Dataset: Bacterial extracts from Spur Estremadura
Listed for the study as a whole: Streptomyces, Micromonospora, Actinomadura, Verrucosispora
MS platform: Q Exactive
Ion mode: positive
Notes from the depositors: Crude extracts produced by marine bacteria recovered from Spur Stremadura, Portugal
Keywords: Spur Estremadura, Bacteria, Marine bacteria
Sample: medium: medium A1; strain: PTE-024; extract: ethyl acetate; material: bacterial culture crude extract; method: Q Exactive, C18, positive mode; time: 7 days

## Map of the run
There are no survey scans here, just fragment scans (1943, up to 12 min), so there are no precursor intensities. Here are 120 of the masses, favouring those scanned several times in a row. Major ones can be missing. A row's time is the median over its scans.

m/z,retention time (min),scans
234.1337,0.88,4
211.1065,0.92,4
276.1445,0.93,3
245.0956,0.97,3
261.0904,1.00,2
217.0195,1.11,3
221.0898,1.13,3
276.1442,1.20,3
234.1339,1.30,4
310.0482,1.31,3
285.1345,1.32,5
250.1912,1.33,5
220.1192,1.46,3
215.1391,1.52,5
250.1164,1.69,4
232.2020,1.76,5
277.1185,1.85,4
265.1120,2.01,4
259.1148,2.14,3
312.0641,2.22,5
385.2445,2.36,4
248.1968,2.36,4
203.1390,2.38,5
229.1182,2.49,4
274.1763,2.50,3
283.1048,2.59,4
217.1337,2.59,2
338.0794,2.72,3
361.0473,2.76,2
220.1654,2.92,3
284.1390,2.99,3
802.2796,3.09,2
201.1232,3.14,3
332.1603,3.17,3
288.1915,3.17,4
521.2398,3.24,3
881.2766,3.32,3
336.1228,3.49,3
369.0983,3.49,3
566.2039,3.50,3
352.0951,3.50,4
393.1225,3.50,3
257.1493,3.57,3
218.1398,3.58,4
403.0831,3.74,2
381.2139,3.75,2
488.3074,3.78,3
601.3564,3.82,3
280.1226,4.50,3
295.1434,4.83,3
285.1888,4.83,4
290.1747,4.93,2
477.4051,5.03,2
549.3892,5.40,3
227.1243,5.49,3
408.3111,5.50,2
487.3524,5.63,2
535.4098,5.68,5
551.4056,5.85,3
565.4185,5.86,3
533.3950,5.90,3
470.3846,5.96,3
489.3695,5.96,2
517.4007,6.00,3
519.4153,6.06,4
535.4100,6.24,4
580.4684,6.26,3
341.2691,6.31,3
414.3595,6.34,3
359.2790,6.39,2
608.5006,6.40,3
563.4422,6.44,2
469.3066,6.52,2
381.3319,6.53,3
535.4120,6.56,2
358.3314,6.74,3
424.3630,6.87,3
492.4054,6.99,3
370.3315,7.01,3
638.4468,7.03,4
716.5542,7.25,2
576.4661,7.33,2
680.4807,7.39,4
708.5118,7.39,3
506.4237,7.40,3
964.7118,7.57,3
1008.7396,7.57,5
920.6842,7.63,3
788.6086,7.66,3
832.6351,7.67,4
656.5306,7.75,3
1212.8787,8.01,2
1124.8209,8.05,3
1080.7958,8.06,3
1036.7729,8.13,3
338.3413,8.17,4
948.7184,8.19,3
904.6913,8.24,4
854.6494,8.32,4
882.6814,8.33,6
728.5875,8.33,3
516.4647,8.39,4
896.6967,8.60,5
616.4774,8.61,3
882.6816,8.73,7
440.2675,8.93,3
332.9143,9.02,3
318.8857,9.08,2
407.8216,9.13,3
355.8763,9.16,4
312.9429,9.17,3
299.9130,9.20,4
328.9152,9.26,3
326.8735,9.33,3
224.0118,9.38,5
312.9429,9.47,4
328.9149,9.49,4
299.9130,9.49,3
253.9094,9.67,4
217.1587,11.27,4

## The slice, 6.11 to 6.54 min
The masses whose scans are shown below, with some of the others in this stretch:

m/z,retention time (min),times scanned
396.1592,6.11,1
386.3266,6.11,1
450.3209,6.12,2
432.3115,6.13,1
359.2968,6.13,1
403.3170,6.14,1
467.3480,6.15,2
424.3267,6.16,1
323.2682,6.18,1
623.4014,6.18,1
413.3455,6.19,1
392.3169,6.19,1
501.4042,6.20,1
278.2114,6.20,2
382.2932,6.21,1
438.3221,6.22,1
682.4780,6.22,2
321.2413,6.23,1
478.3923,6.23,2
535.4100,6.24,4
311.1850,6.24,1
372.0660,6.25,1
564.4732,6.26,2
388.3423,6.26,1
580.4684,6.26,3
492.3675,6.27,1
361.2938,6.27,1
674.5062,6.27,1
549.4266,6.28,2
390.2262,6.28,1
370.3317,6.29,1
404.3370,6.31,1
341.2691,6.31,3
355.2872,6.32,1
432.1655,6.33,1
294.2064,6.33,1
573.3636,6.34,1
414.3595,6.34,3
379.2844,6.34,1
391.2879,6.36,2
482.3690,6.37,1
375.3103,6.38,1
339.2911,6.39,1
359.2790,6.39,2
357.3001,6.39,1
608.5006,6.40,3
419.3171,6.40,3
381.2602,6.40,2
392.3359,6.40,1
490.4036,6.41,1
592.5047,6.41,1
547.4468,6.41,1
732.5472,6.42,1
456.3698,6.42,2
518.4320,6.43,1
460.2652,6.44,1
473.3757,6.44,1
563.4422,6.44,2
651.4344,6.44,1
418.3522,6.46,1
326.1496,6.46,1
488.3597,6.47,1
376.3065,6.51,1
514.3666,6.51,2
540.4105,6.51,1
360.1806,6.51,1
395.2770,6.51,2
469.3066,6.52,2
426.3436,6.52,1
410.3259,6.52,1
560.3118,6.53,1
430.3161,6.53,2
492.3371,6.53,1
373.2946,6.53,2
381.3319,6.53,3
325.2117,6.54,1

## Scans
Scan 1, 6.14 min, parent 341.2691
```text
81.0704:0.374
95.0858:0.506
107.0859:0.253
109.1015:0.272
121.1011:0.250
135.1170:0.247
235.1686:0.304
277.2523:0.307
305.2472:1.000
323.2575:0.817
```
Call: Ion formula C20H37O4+; adduct and structure open.
Peaks: m/z 81.0704 C6H9+; m/z 95.0858 C7H11+; m/z 107.0859 C8H11+; m/z 109.1015 C8H13+; m/z 121.1011 C9H13+; m/z 135.1170 C10H15+; m/z 277.2523 C19H33O+ loss of CH2O2 + H2O; m/z 305.2472 C20H33O2+ loss of 2 H2O; m/z 323.2575 C20H35O3+ loss of H2O

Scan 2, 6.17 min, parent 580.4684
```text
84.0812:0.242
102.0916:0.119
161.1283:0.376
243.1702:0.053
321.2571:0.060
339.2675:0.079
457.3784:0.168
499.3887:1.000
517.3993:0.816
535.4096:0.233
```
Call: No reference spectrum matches. Tentative formulas, best first: C33H62N3O5+, score 0.30. Precursor loses C2H7N to 535.4096. Small ions: 102.0916 C5H12NO+, 84.0812 C5H10N+. Commonly read as 84.0812 (lysine or pipecolate immonium), though other structures fit.

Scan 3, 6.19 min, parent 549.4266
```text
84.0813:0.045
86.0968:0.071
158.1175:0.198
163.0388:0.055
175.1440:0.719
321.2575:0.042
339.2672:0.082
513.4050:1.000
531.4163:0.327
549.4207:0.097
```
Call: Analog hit: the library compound | CC(CCC(=O)N1CCNCC1)C1CCC2C3CCC4CC(O)CCC4(C)C3CC(O)C12C | [M+H]+ | delta +88.0524 | +C4H8O2. (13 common, 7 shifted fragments) Ion C32H57N2O5+, neutral C32H56N2O5. The link is tentative.
Peaks: m/z 175.1440 C8H19N2O2+; m/z 513.4050 C32H53N2O3+ loss of 2 H2O; m/z 531.4163 C32H55N2O4+ loss of H2O; m/z 549.4207 C32H57N2O5+ precursor

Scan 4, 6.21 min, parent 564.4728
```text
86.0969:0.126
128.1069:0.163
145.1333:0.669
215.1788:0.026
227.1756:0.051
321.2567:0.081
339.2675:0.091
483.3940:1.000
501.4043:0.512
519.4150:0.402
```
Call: Ion formula C33H62N3O4+; adduct and structure open.
Peaks: m/z 86.0969 C5H12N+; m/z 128.1069 C7H14NO+; m/z 145.1333 C7H17N2O+; m/z 227.1756 C12H23N2O2+; m/z 483.3940 C31H51N2O2+; m/z 501.4043 C31H53N2O3+; m/z 519.4150 C31H55N2O4+ loss of C2H7N

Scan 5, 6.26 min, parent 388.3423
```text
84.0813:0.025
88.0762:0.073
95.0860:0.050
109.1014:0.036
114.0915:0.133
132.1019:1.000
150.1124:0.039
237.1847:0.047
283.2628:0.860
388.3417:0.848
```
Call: Ion formula C22H46NO4+; adduct and structure open. Likely class: Fatty Acyls.
Peaks: m/z 88.0762 C4H10NO+; m/z 95.0860 C7H11+; m/z 114.0915 C6H12NO+; m/z 132.1019 C6H14NO2+; m/z 283.2628 C18H35O2+ loss of C4H11NO2; m/z 388.3417 C22H46NO4+ precursor

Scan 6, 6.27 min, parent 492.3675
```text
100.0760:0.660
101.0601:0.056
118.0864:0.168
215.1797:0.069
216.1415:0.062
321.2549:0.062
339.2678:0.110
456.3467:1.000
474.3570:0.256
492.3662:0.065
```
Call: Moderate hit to Val-DCA, CC(C)C(NC(=O)CCC(C)C1CCC2C3CCC4CC(O)CCC4(C)C3CC(O)C12C)C(=O)O; C29H49NO5 as [M+H]+. The formula is firmer than the structure. Alternative with the same formula: Val-UDCA (CC(C)C(NC(=O)CCC(C)C1CCC2C3C(O)CC4CC(O)CCC4(C)C3CCC12C)C(=O)O).
Peaks: m/z 118.0864 C5H12NO2+; m/z 215.1797 C16H23+; m/z 456.3467 C29H46NO3+ loss of 2 H2O; m/z 474.3570 C29H48NO4+ loss of H2O; m/z 492.3662 C29H50NO5+ precursor

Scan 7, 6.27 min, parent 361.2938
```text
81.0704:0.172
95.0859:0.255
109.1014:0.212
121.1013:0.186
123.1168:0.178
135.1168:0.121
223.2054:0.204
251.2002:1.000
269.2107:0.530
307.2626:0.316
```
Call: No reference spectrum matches. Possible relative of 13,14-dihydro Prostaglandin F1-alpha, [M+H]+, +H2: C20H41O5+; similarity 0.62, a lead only. Tentative formulas, best first: C20H41O5+, score 0.12. Precursor loses 3 H2O to 307.2626. Small ions: 135.1168 C10H15+, 123.1168 C9H15+, 121.1013 C9H13+, 109.1014 C8H13+, 95.0859 C7H11+, 81.0704 C6H9+.

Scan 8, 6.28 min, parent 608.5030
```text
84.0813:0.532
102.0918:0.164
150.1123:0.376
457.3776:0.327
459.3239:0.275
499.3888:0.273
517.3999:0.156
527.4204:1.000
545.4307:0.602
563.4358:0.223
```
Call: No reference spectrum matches. Tentative formulas, best first: C33H71NO6P+, score 0.09. Small ions: 150.1123 C6H16NO3+, 102.0918 C5H12NO+, 84.0813 C5H10N+. Commonly read as 84.0813 (lysine or pipecolate immonium), though other structures fit.

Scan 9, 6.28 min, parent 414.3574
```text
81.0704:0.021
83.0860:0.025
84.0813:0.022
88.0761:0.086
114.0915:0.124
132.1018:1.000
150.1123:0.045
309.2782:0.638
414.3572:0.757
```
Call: Ion formula C24H48NO4+; adduct and structure open. Likely class: Fatty Acyls.
Peaks: m/z 88.0761 C4H10NO+; m/z 114.0915 C6H12NO+; m/z 132.1018 C6H14NO2+; m/z 150.1123 C6H16NO3+; m/z 309.2782 C20H37O2+ loss of C4H11NO2; m/z 414.3572 C24H48NO4+ precursor

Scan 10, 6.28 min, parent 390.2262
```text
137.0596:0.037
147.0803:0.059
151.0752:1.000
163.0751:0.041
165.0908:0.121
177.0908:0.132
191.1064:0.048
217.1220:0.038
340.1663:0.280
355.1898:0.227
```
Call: Ion C22H32NO5+, likely [M+NH4]+ of C22H28O5; structure open.
Chance of each structure for C22H28O5 [M+NH4]+: 3,4-bis(3,4-dimethoxybenzyl)tetrahydrofuran, COc1ccc(CC2COCC2Cc2ccc(OC)c(OC)c2)cc1OC, p=13%; COc1ccc(CC(C)C(C=O)Cc2ccc(OC)c(OC)c2)cc1OC, p=9%; not listed, p=78%
Peaks: m/z 147.0803 C10H11O+; m/z 151.0752 C9H11O2+; m/z 163.0751 C10H11O2+; m/z 165.0908 C10H13O2+; m/z 177.0908 C11H13O2+; m/z 191.1064 C12H15O2+ loss of C10H17NO3; m/z 340.1663 C21H24O4+•; m/z 355.1898 C22H27O4+ loss of H2O + NH3

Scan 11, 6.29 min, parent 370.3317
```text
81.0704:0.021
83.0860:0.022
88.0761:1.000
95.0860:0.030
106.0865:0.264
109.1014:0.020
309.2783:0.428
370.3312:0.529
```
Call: [M+H]+ of FA 18:1 amide of diethanolamine, C22H43NO3.
Peaks: m/z 88.0761 C4H10NO+; m/z 106.0865 C4H12NO2+; m/z 309.2783 C20H37O2+ loss of C2H7NO; m/z 370.3312 C22H44NO3+ precursor

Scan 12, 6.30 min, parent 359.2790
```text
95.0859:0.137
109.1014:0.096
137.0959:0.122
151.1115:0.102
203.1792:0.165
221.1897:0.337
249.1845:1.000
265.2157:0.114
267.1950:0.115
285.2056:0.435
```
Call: Ion C20H39O5+, likely [M+H]+ of C20H38O5; structure open. Much of the strong signal is not assigned to this ion.

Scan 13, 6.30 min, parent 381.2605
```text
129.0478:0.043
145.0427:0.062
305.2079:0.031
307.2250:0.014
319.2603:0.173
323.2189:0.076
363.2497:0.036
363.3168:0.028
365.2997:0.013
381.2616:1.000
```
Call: Comes out with scan 12, and together they fit one molecule, C20H38O5, as [M+H]+ there and [M+Na]+ here. That would make the ion C20H38NaO5+.
Peaks: m/z 305.2079 C17H30NaO3+ loss of C3H8O2; m/z 307.2250 C17H32NaO3+ loss of C3H6O2; m/z 319.2603 C19H36NaO2+ loss of CH2O3; m/z 323.2189 C17H32NaO4+ loss of C3H6O; m/z 363.2497 C20H36NaO4+ loss of H2O; m/z 381.2616 C20H38NaO5+ precursor

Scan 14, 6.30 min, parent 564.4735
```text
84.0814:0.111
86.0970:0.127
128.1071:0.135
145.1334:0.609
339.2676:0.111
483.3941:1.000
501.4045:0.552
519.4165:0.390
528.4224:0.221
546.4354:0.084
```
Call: Ion C33H62N3O4+, likely [M+NH4]+ of C33H58N2O4; structure open.
Chance of each structure for C33H58N2O4 [M+NH4]+: CCCC(=O)NCCCCCNC(=O)CCC(C)C1CCC2C3CCC4CC(O)CCC4(C)C3CC(O)C12C (in silico), p=15%; not listed, p=85%
Peaks: m/z 84.0814 C5H10N+; m/z 86.0970 C5H12N+; m/z 128.1071 C7H14NO+; m/z 145.1334 C7H17N2O+; m/z 483.3941 C31H51N2O2+; m/z 501.4045 C31H53N2O3+; m/z 519.4165 C31H55N2O4+ loss of C2H7N

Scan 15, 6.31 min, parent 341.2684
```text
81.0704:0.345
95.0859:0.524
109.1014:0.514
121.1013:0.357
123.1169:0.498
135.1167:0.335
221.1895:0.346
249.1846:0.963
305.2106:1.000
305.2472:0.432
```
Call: Ion C20H37O4+, likely [M+H]+ of C20H36O4; structure open.
Peaks: m/z 81.0704 C6H9+; m/z 95.0859 C7H11+; m/z 109.1014 C8H13+; m/z 121.1013 C9H13+; m/z 123.1169 C9H15+; m/z 135.1167 C10H15+; m/z 221.1895 C15H25O+ loss of C5H12O3; m/z 305.2472 C20H33O2+ loss of 2 H2O

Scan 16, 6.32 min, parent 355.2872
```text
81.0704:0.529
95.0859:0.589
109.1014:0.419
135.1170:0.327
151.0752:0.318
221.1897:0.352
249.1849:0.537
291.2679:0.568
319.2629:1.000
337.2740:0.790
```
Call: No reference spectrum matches. No formula scored well. Small ions: 135.1170 C10H15+, 109.1014 C8H13+, 95.0859 C7H11+, 81.0704 C6H9+.

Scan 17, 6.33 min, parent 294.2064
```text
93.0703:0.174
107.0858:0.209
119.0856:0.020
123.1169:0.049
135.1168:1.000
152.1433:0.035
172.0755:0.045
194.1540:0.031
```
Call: Ion formula C17H28NO3+; adduct and structure open.
Peaks: m/z 93.0703 C7H9+; m/z 107.0858 C8H11+ loss of C9H17NO3; m/z 123.1169 C9H15+ loss of C8H13NO3; m/z 135.1168 C10H15+ loss of C7H13NO3

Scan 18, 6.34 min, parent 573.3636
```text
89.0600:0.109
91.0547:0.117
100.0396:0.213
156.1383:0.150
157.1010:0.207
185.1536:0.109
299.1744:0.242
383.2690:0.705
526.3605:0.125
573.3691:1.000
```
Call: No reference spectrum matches. No formula scored well. Small ions: 157.1010 C12H13+, 100.0396 C4H6NO2+, 91.0547 C7H7+, 89.0600 C4H9O2+. Commonly read as 91.0547 (benzyl or tropylium), 89.0600 (polyethylene glycol unit), though other structures fit.

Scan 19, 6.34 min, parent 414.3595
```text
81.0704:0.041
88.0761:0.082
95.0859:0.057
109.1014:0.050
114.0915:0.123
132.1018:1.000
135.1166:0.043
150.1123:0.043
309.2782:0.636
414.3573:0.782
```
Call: Ion formula C24H48NO4+; adduct and structure open. Likely class: Fatty Acyls.
Peaks: m/z 81.0704 C6H9+; m/z 88.0761 C4H10NO+; m/z 95.0859 C7H11+; m/z 109.1014 C8H13+; m/z 114.0915 C6H12NO+; m/z 132.1018 C6H14NO2+; m/z 135.1166 C10H15+; m/z 150.1123 C6H16NO3+; m/z 309.2782 C20H37O2+ loss of C4H11NO2; m/z 414.3573 C24H48NO4+ precursor

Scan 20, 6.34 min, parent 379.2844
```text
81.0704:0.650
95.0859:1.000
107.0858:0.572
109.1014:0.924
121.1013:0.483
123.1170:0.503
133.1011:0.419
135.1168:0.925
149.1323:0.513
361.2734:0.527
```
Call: Ion formula C23H39O4+; adduct and structure open.
Peaks: m/z 81.0704 C6H9+; m/z 95.0859 C7H11+; m/z 107.0858 C8H11+; m/z 109.1014 C8H13+; m/z 121.1013 C9H13+; m/z 123.1170 C9H15+; m/z 133.1011 C10H13+; m/z 135.1168 C10H15+; m/z 149.1323 C11H17+; m/z 361.2734 C23H37O3+ loss of H2O

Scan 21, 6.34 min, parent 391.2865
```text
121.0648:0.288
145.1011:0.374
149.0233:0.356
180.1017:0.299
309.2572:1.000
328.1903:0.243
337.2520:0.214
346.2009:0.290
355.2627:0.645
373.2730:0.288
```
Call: Tentative: 12-Ketolithocholic acid (C24H38O4, [M+H]+), CC(CCC(=O)O)C1CCC2C3CCC4CC(O)CCC4(C)C3CC(=O)C12C, or a close isomer. Class: Lipids and lipid-like molecules / Steroids and steroid derivatives.
Peaks: m/z 145.1011 C11H13+; m/z 149.0233 C8H5O3+; m/z 309.2572 C23H33+; m/z 337.2520 C24H33O+ loss of 3 H2O; m/z 355.2627 C24H35O2+ loss of 2 H2O; m/z 373.2730 C24H37O3+ loss of H2O

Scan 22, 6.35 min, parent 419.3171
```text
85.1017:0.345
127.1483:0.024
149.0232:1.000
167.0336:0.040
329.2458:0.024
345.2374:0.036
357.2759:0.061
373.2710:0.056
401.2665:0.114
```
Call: Ion C26H43O4+, likely [M+H]+ of C26H42O4; structure open. Likely class: Benzene and substituted derivatives.
Peaks: m/z 85.1017 C6H13+; m/z 149.0232 C8H5O3+

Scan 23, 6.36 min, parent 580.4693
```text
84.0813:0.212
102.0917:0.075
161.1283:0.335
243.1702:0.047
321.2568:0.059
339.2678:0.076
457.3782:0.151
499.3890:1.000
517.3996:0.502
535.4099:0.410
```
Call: Best ion formula, uncertain: C33H62N3O5+. This ion alone may not settle the call.
Peaks: m/z 84.0813 C5H10N+; m/z 102.0917 C5H12NO+; m/z 161.1283 C7H17N2O2+; m/z 243.1702 C12H23N2O3+; m/z 499.3890 C31H51N2O3+; m/z 517.3996 C31H53N2O4+; m/z 535.4099 C31H55N2O5+ loss of C2H7N

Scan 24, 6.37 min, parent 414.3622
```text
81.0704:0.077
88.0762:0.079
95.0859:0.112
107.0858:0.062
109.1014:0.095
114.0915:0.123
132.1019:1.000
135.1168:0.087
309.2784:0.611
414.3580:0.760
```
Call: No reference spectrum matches. No formula scored well. Small ions: 135.1168 C10H15+, 114.0915 C6H12NO+, 109.1014 C8H13+, 107.0858 C8H11+, 95.0859 C7H11+, 88.0762 C4H10NO+, 81.0704 C6H9+.

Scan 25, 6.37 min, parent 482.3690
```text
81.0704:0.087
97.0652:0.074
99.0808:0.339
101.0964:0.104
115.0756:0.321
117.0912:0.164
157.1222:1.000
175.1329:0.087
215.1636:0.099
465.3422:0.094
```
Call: Ion C24H52NO8+, likely [M+NH4]+ of C24H48O8; structure open.
Chance of each structure for C24H48O8 [M+NH4]+: C=CCOCC(C)OCC(C)OCC(C)OCC(C)OCC(C)OCC(C)OCC(C)O (in silico), p=16%; 1,5,9,13,17,21,25,29-octaoxacyclodotriacontane, C1COCCCOCCCOCCCOCCCOCCCOCCCOCCCOC1, p=5%; CCC(C)(C)C(=O)OCCCOCCCOCCCOCCCOCCCOCCCO, p=5%; not listed, p=74%
Peaks: m/z 81.0704 C6H9+; m/z 97.0652 C6H9O+; m/z 99.0808 C6H11O+; m/z 101.0964 C6H13O+; m/z 115.0756 C6H11O2+; m/z 117.0912 C6H13O2+; m/z 157.1222 C9H17O2+; m/z 175.1329 C9H19O3+; m/z 215.1636 C12H23O3+; m/z 465.3422 C24H49O8+ loss of NH3

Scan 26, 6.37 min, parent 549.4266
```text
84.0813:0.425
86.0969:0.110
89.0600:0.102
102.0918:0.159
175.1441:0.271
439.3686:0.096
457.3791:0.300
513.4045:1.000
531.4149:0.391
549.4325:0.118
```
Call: Ion C32H57N2O5+, likely [M+H]+ of C32H56N2O5; structure open. Likely class: Steroids and steroid derivatives.
Peaks: m/z 84.0813 C5H10N+; m/z 86.0969 C5H12N+; m/z 102.0918 C5H12NO+; m/z 175.1441 C8H19N2O2+; m/z 439.3686 C29H47N2O+; m/z 457.3791 C29H49N2O2+ loss of C3H8O3; m/z 513.4045 C32H53N2O3+ loss of 2 H2O; m/z 531.4149 C32H55N2O4+ loss of H2O; m/z 549.4325 C32H57N2O5+ precursor

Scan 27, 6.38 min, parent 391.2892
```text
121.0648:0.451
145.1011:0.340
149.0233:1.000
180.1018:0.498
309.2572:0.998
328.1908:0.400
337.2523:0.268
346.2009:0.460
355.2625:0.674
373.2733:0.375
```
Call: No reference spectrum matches. No formula scored well. Small ions: 145.1011 C11H13+.

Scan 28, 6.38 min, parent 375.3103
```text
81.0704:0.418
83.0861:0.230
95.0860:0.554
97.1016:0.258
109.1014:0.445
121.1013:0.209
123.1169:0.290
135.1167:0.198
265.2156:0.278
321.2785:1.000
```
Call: Ion C21H43O5+, likely [M+H]+ of C21H42O5; structure open.
Peaks: m/z 81.0704 C6H9+; m/z 83.0861 C6H11+; m/z 95.0860 C7H11+; m/z 97.1016 C7H13+; m/z 109.1014 C8H13+; m/z 121.1013 C9H13+; m/z 123.1169 C9H15+; m/z 135.1167 C10H15+; m/z 321.2785 C21H37O2+ loss of 3 H2O

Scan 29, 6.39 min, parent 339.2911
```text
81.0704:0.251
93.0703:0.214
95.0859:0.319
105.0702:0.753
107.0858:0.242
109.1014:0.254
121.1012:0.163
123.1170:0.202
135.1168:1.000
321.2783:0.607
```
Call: Best ion formula, uncertain: C21H39O3+. This ion alone may not settle the call.
Peaks: m/z 81.0704 C6H9+; m/z 93.0703 C7H9+; m/z 95.0859 C7H11+; m/z 105.0702 C8H9+; m/z 107.0858 C8H11+; m/z 109.1014 C8H13+; m/z 121.1012 C9H13+; m/z 123.1170 C9H15+; m/z 135.1168 C10H15+; m/z 321.2783 C21H37O2+ loss of H2O

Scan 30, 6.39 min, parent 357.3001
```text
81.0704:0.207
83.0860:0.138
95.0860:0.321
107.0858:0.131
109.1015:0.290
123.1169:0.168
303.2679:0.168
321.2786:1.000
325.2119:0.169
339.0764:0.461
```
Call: Ion C21H41O4+, likely [M+H]+ of C21H40O4; structure open.
Peaks: m/z 81.0704 C6H9+; m/z 83.0860 C6H11+; m/z 95.0860 C7H11+; m/z 107.0858 C8H11+; m/z 109.1015 C8H13+; m/z 123.1169 C9H15+; m/z 303.2679 C21H35O+ loss of 3 H2O; m/z 321.2786 C21H37O2+ loss of 2 H2O

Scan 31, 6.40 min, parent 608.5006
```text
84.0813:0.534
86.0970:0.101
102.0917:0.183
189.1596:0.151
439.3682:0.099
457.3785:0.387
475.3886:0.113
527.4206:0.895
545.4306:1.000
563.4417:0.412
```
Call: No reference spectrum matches. Tentative formulas, best first: C35H66N3O5+, score 0.11. Precursor loses C2H7N to 563.4417. Small ions: 102.0917 C5H12NO+, 86.0970 C5H12N+, 84.0813 C5H10N+. Commonly read as 84.0813 (lysine or pipecolate immonium), though other structures fit.

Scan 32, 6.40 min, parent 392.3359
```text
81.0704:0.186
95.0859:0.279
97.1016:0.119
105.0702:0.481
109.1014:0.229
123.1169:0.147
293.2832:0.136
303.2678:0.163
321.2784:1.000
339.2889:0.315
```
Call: Elutes with scan 28, and the two masses fit one molecule, C21H42O5, as [M+H]+ there and [M+NH4]+ here. The ion is then C21H46NO5+.
Peaks: m/z 81.0704 C6H9+; m/z 95.0859 C7H11+; m/z 97.1016 C7H13+; m/z 105.0702 C8H9+; m/z 109.1014 C8H13+; m/z 123.1169 C9H15+; m/z 293.2832 C20H37O+; m/z 303.2678 C21H35O+; m/z 321.2784 C21H37O2+; m/z 339.2889 C21H39O3+ loss of 2 H2O + NH3

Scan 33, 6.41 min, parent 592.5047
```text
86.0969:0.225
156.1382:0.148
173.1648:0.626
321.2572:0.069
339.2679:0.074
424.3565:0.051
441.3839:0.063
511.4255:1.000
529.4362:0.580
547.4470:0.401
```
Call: Best ion formula, uncertain: C35H66N3O4+.
Peaks: m/z 86.0969 C5H12N+; m/z 156.1382 C9H18NO+; m/z 173.1648 C9H21N2O+; m/z 321.2572 C24H33+; m/z 511.4255 C33H55N2O2+; m/z 529.4362 C33H57N2O3+; m/z 547.4470 C33H59N2O4+ loss of C2H7N

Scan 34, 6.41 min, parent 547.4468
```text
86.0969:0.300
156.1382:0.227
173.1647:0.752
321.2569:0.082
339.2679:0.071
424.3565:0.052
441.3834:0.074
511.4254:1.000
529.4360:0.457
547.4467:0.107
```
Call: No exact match. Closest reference: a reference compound, CC(CCC(=O)NCCCCCN)C1CCC2C3CCC4CC(O)CCC4(C)C3CC(O)C12C ([M+H]+ 477.4051), shifted by +70.0419 (+C4H6O). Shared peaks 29, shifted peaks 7. Ion C33H59N2O4+, neutral C33H58N2O4. The scaffold is a hypothesis.
Peaks: m/z 86.0969 C5H12N+; m/z 156.1382 C9H18NO+; m/z 173.1647 C9H21N2O+; m/z 441.3834 C29H49N2O+ loss of C4H10O3; m/z 511.4254 C33H55N2O2+ loss of 2 H2O; m/z 529.4360 C33H57N2O3+ loss of H2O; m/z 547.4467 C33H59N2O4+ precursor

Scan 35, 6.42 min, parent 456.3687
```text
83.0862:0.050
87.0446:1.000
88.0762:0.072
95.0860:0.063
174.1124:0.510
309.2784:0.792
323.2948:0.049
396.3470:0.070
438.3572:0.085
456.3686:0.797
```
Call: Ion C26H50NO5+, likely [M+H]+ of C26H49NO5; structure open.
Chance of each structure for C26H49NO5 [M+H]+: CCCCCCCCC=CCCCCCCCC(=O)OCCN(CCO)CCOC(C)=O (in silico), p=22%; not listed, p=78%
Peaks: m/z 83.0862 C6H11+; m/z 87.0446 C4H7O2+; m/z 88.0762 C4H10NO+; m/z 95.0860 C7H11+; m/z 174.1124 C8H16NO3+; m/z 309.2784 C20H37O2+ loss of C6H13NO3; m/z 323.2948 C21H39O2+ loss of C5H11NO3; m/z 396.3470 C24H46NO3+ loss of C2H4O2; m/z 438.3572 C26H48NO4+ loss of H2O; m/z 456.3686 C26H50NO5+ precursor

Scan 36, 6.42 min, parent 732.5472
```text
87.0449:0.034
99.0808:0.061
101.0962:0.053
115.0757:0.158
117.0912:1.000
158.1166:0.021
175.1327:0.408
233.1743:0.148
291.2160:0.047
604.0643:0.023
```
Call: [M+NH4]+ of C36H74O13, probably PPG (12), CC(O)COC(C)COC(C)COC(C)COC(C)COC(C)COC(C)COC(C)COC(C)COC(C)COC(C)COC(C)CO. Likely class: Organooxygen compounds.
Chance of each structure for C36H74O13 [M+NH4]+: PPG (12), CC(O)COC(C)COC(C)COC(C)COC(C)COC(C)COC(C)COC(C)COC(C)COC(C)COC(C)COC(C)CO, p=89%; not listed, p=11%
Peaks: m/z 99.0808 C6H11O+; m/z 101.0962 C6H13O+; m/z 115.0757 C6H11O2+; m/z 117.0912 C6H13O2+; m/z 175.1327 C9H19O3+; m/z 233.1743 C12H25O4+; m/z 291.2160 C15H31O5+

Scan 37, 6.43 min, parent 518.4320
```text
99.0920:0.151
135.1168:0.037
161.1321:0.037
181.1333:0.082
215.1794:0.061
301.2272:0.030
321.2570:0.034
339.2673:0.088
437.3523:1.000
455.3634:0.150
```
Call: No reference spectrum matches. Tentative formulas, best first: C31H56N3O3+, score 0.25. Small ions: 99.0920 C5H11N2+.

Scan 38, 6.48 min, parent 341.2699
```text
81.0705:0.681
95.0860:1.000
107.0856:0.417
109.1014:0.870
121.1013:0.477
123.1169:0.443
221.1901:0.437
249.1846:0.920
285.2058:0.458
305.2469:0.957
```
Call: Ion formula C20H37O4+; adduct and structure open.
Peaks: m/z 81.0705 C6H9+; m/z 95.0860 C7H11+; m/z 107.0856 C8H11+; m/z 109.1014 C8H13+; m/z 121.1013 C9H13+; m/z 123.1169 C9H15+; m/z 221.1901 C15H25O+ loss of C5H12O3; m/z 285.2058 C16H29O4+ loss of C4H8; m/z 305.2469 C20H33O2+ loss of 2 H2O

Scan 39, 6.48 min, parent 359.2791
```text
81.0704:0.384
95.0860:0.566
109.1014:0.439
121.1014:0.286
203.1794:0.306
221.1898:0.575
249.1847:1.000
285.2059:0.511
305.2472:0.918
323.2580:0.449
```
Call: Ion C20H39O5+, likely [M+H]+ of C20H38O5; structure open.
Peaks: m/z 81.0704 C6H9+; m/z 95.0860 C7H11+; m/z 109.1014 C8H13+; m/z 121.1014 C9H13+; m/z 285.2059 C16H29O4+ loss of C4H10O; m/z 305.2472 C20H33O2+ loss of 3 H2O; m/z 323.2580 C20H35O3+ loss of 2 H2O

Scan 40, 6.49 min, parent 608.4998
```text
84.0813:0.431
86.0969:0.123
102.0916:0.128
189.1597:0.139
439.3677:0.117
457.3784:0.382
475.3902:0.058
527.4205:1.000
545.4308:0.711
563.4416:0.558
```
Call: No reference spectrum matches. Tentative formulas, best first: C35H66N3O5+, score 0.29. Precursor loses C2H7N to 563.4416. Small ions: 102.0916 C5H12NO+, 86.0969 C5H12N+, 84.0813 C5H10N+. Commonly read as 84.0813 (lysine or pipecolate immonium), though other structures fit.

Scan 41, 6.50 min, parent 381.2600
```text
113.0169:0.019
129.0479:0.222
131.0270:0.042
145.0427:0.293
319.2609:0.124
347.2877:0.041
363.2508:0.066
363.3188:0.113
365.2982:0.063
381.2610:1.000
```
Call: This mass peaks at the same time as that of scan 12, and together they fit one molecule, C20H38O5, as [M+H]+ there and [M+Na]+ here. The ion is then C20H38NaO5+.

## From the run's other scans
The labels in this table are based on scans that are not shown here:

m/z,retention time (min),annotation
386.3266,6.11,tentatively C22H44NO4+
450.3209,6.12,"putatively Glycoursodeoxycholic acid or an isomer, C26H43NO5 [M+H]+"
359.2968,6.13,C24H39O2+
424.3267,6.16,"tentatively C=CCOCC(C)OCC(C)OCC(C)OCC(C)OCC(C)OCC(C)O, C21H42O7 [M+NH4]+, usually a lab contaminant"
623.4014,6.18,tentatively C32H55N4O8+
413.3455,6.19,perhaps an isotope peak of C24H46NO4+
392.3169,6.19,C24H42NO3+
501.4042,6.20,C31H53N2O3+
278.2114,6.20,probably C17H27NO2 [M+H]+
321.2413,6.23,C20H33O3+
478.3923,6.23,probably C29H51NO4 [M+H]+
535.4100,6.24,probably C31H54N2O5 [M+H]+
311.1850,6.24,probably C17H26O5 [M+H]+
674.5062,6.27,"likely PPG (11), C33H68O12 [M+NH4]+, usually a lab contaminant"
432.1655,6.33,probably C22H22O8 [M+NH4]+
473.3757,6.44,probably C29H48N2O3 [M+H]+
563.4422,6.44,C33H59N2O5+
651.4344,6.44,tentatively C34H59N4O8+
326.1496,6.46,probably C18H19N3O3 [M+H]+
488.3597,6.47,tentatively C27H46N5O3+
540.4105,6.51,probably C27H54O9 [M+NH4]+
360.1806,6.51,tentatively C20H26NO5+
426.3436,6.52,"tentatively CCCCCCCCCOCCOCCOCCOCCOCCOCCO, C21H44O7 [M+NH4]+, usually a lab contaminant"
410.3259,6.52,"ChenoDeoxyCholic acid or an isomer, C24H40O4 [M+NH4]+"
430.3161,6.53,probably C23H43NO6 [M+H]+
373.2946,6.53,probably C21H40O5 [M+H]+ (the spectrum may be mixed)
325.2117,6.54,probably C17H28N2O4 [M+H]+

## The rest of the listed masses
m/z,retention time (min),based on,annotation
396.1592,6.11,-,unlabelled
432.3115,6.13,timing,probably [M+H-H2O]+ of the molecule that gives 450.3209 (putatively Glycoursodeoxycholic acid or an isomer)
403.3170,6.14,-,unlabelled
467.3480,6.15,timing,probably [M+NH4]+ of the molecule that gives 450.3209 (putatively Glycoursodeoxycholic acid or an isomer)
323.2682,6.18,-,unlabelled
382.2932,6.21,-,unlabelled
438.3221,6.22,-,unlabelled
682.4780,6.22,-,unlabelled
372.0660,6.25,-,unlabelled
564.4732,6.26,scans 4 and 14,probably C33H58N2O4 [M+NH4]+
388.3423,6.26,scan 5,C22H46NO4+
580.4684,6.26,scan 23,tentatively C33H62N3O5+
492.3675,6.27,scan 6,"tentatively Val-DCA or an isomer, C29H49NO5 [M+H]+"
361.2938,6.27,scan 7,unlabelled
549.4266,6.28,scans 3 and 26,probably C32H56N2O5 [M+H]+
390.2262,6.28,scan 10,probably C22H28O5 [M+NH4]+
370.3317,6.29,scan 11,"FA 18:1 amide of diethanolamine, C22H43NO3 [M+H]+, usually a lab contaminant"
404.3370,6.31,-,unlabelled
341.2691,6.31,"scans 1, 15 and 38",probably C20H36O4 [M+H]+
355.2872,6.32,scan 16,unlabelled
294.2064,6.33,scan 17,C17H28NO3+
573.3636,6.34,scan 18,unlabelled
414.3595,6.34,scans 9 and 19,C24H48NO4+
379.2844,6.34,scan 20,C23H39O4+
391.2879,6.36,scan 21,"tentatively 12-Ketolithocholic acid or an isomer, C24H38O4 [M+H]+"
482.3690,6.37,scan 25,probably C24H48O8 [M+NH4]+
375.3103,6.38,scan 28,probably C21H42O5 [M+H]+
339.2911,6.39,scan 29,tentatively C21H39O3+
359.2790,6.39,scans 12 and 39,probably C20H38O5 [M+H]+ (the spectrum may be mixed)
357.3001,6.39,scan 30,probably C21H40O4 [M+H]+
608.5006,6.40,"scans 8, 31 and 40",unlabelled
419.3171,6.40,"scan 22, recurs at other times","probably C26H42O4 [M+H]+ (perhaps background, or a peak's tail)"
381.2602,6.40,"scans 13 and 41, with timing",probably [M+Na]+ of the molecule that gives 359.2790 (C20H38O5)
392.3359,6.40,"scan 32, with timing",probably [M+NH4]+ of the molecule that gives 375.3103 (C21H42O5)
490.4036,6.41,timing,probably [M+NH4]+ of the molecule that gives 473.3757 (C29H48N2O3)
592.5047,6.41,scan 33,tentatively C35H66N3O4+
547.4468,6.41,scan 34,probably C33H58N2O4 [M+H]+
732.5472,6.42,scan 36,"likely PPG (12), C36H74O13 [M+NH4]+, usually a lab contaminant"
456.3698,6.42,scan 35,probably C26H49NO5 [M+H]+
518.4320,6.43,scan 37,unlabelled
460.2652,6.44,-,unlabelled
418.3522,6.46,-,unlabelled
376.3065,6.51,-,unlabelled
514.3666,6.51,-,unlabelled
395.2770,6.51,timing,probably [M+Na]+ of the molecule that gives 373.2946 (C21H40O5)
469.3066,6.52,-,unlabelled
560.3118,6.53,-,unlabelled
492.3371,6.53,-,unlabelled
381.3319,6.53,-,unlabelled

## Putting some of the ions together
- At 6.12 min, 3 masses probably come from one molecule, putatively Glycoursodeoxycholic acid or an isomer (C26H43NO5): 450.3209 [M+H]+, 467.3480 [M+NH4]+ and 432.3115 [M+H-H2O]+.
- At 6.38 min, 2 masses probably come from one molecule, C21H42O5: 375.3103 [M+H]+ and 392.3359 [M+NH4]+.
- At 6.39 min, 2 masses probably come from one molecule, C20H38O5: 359.2790 [M+H]+ and 381.2602 [M+Na]+.
- At 6.44 min, 2 masses probably come from one molecule, C29H48N2O3: 473.3757 [M+H]+ and 490.4036 [M+NH4]+.
- At 6.53 min, 2 masses probably come from one molecule, C21H40O5: 373.2946 [M+H]+ and 395.2770 [M+Na]+.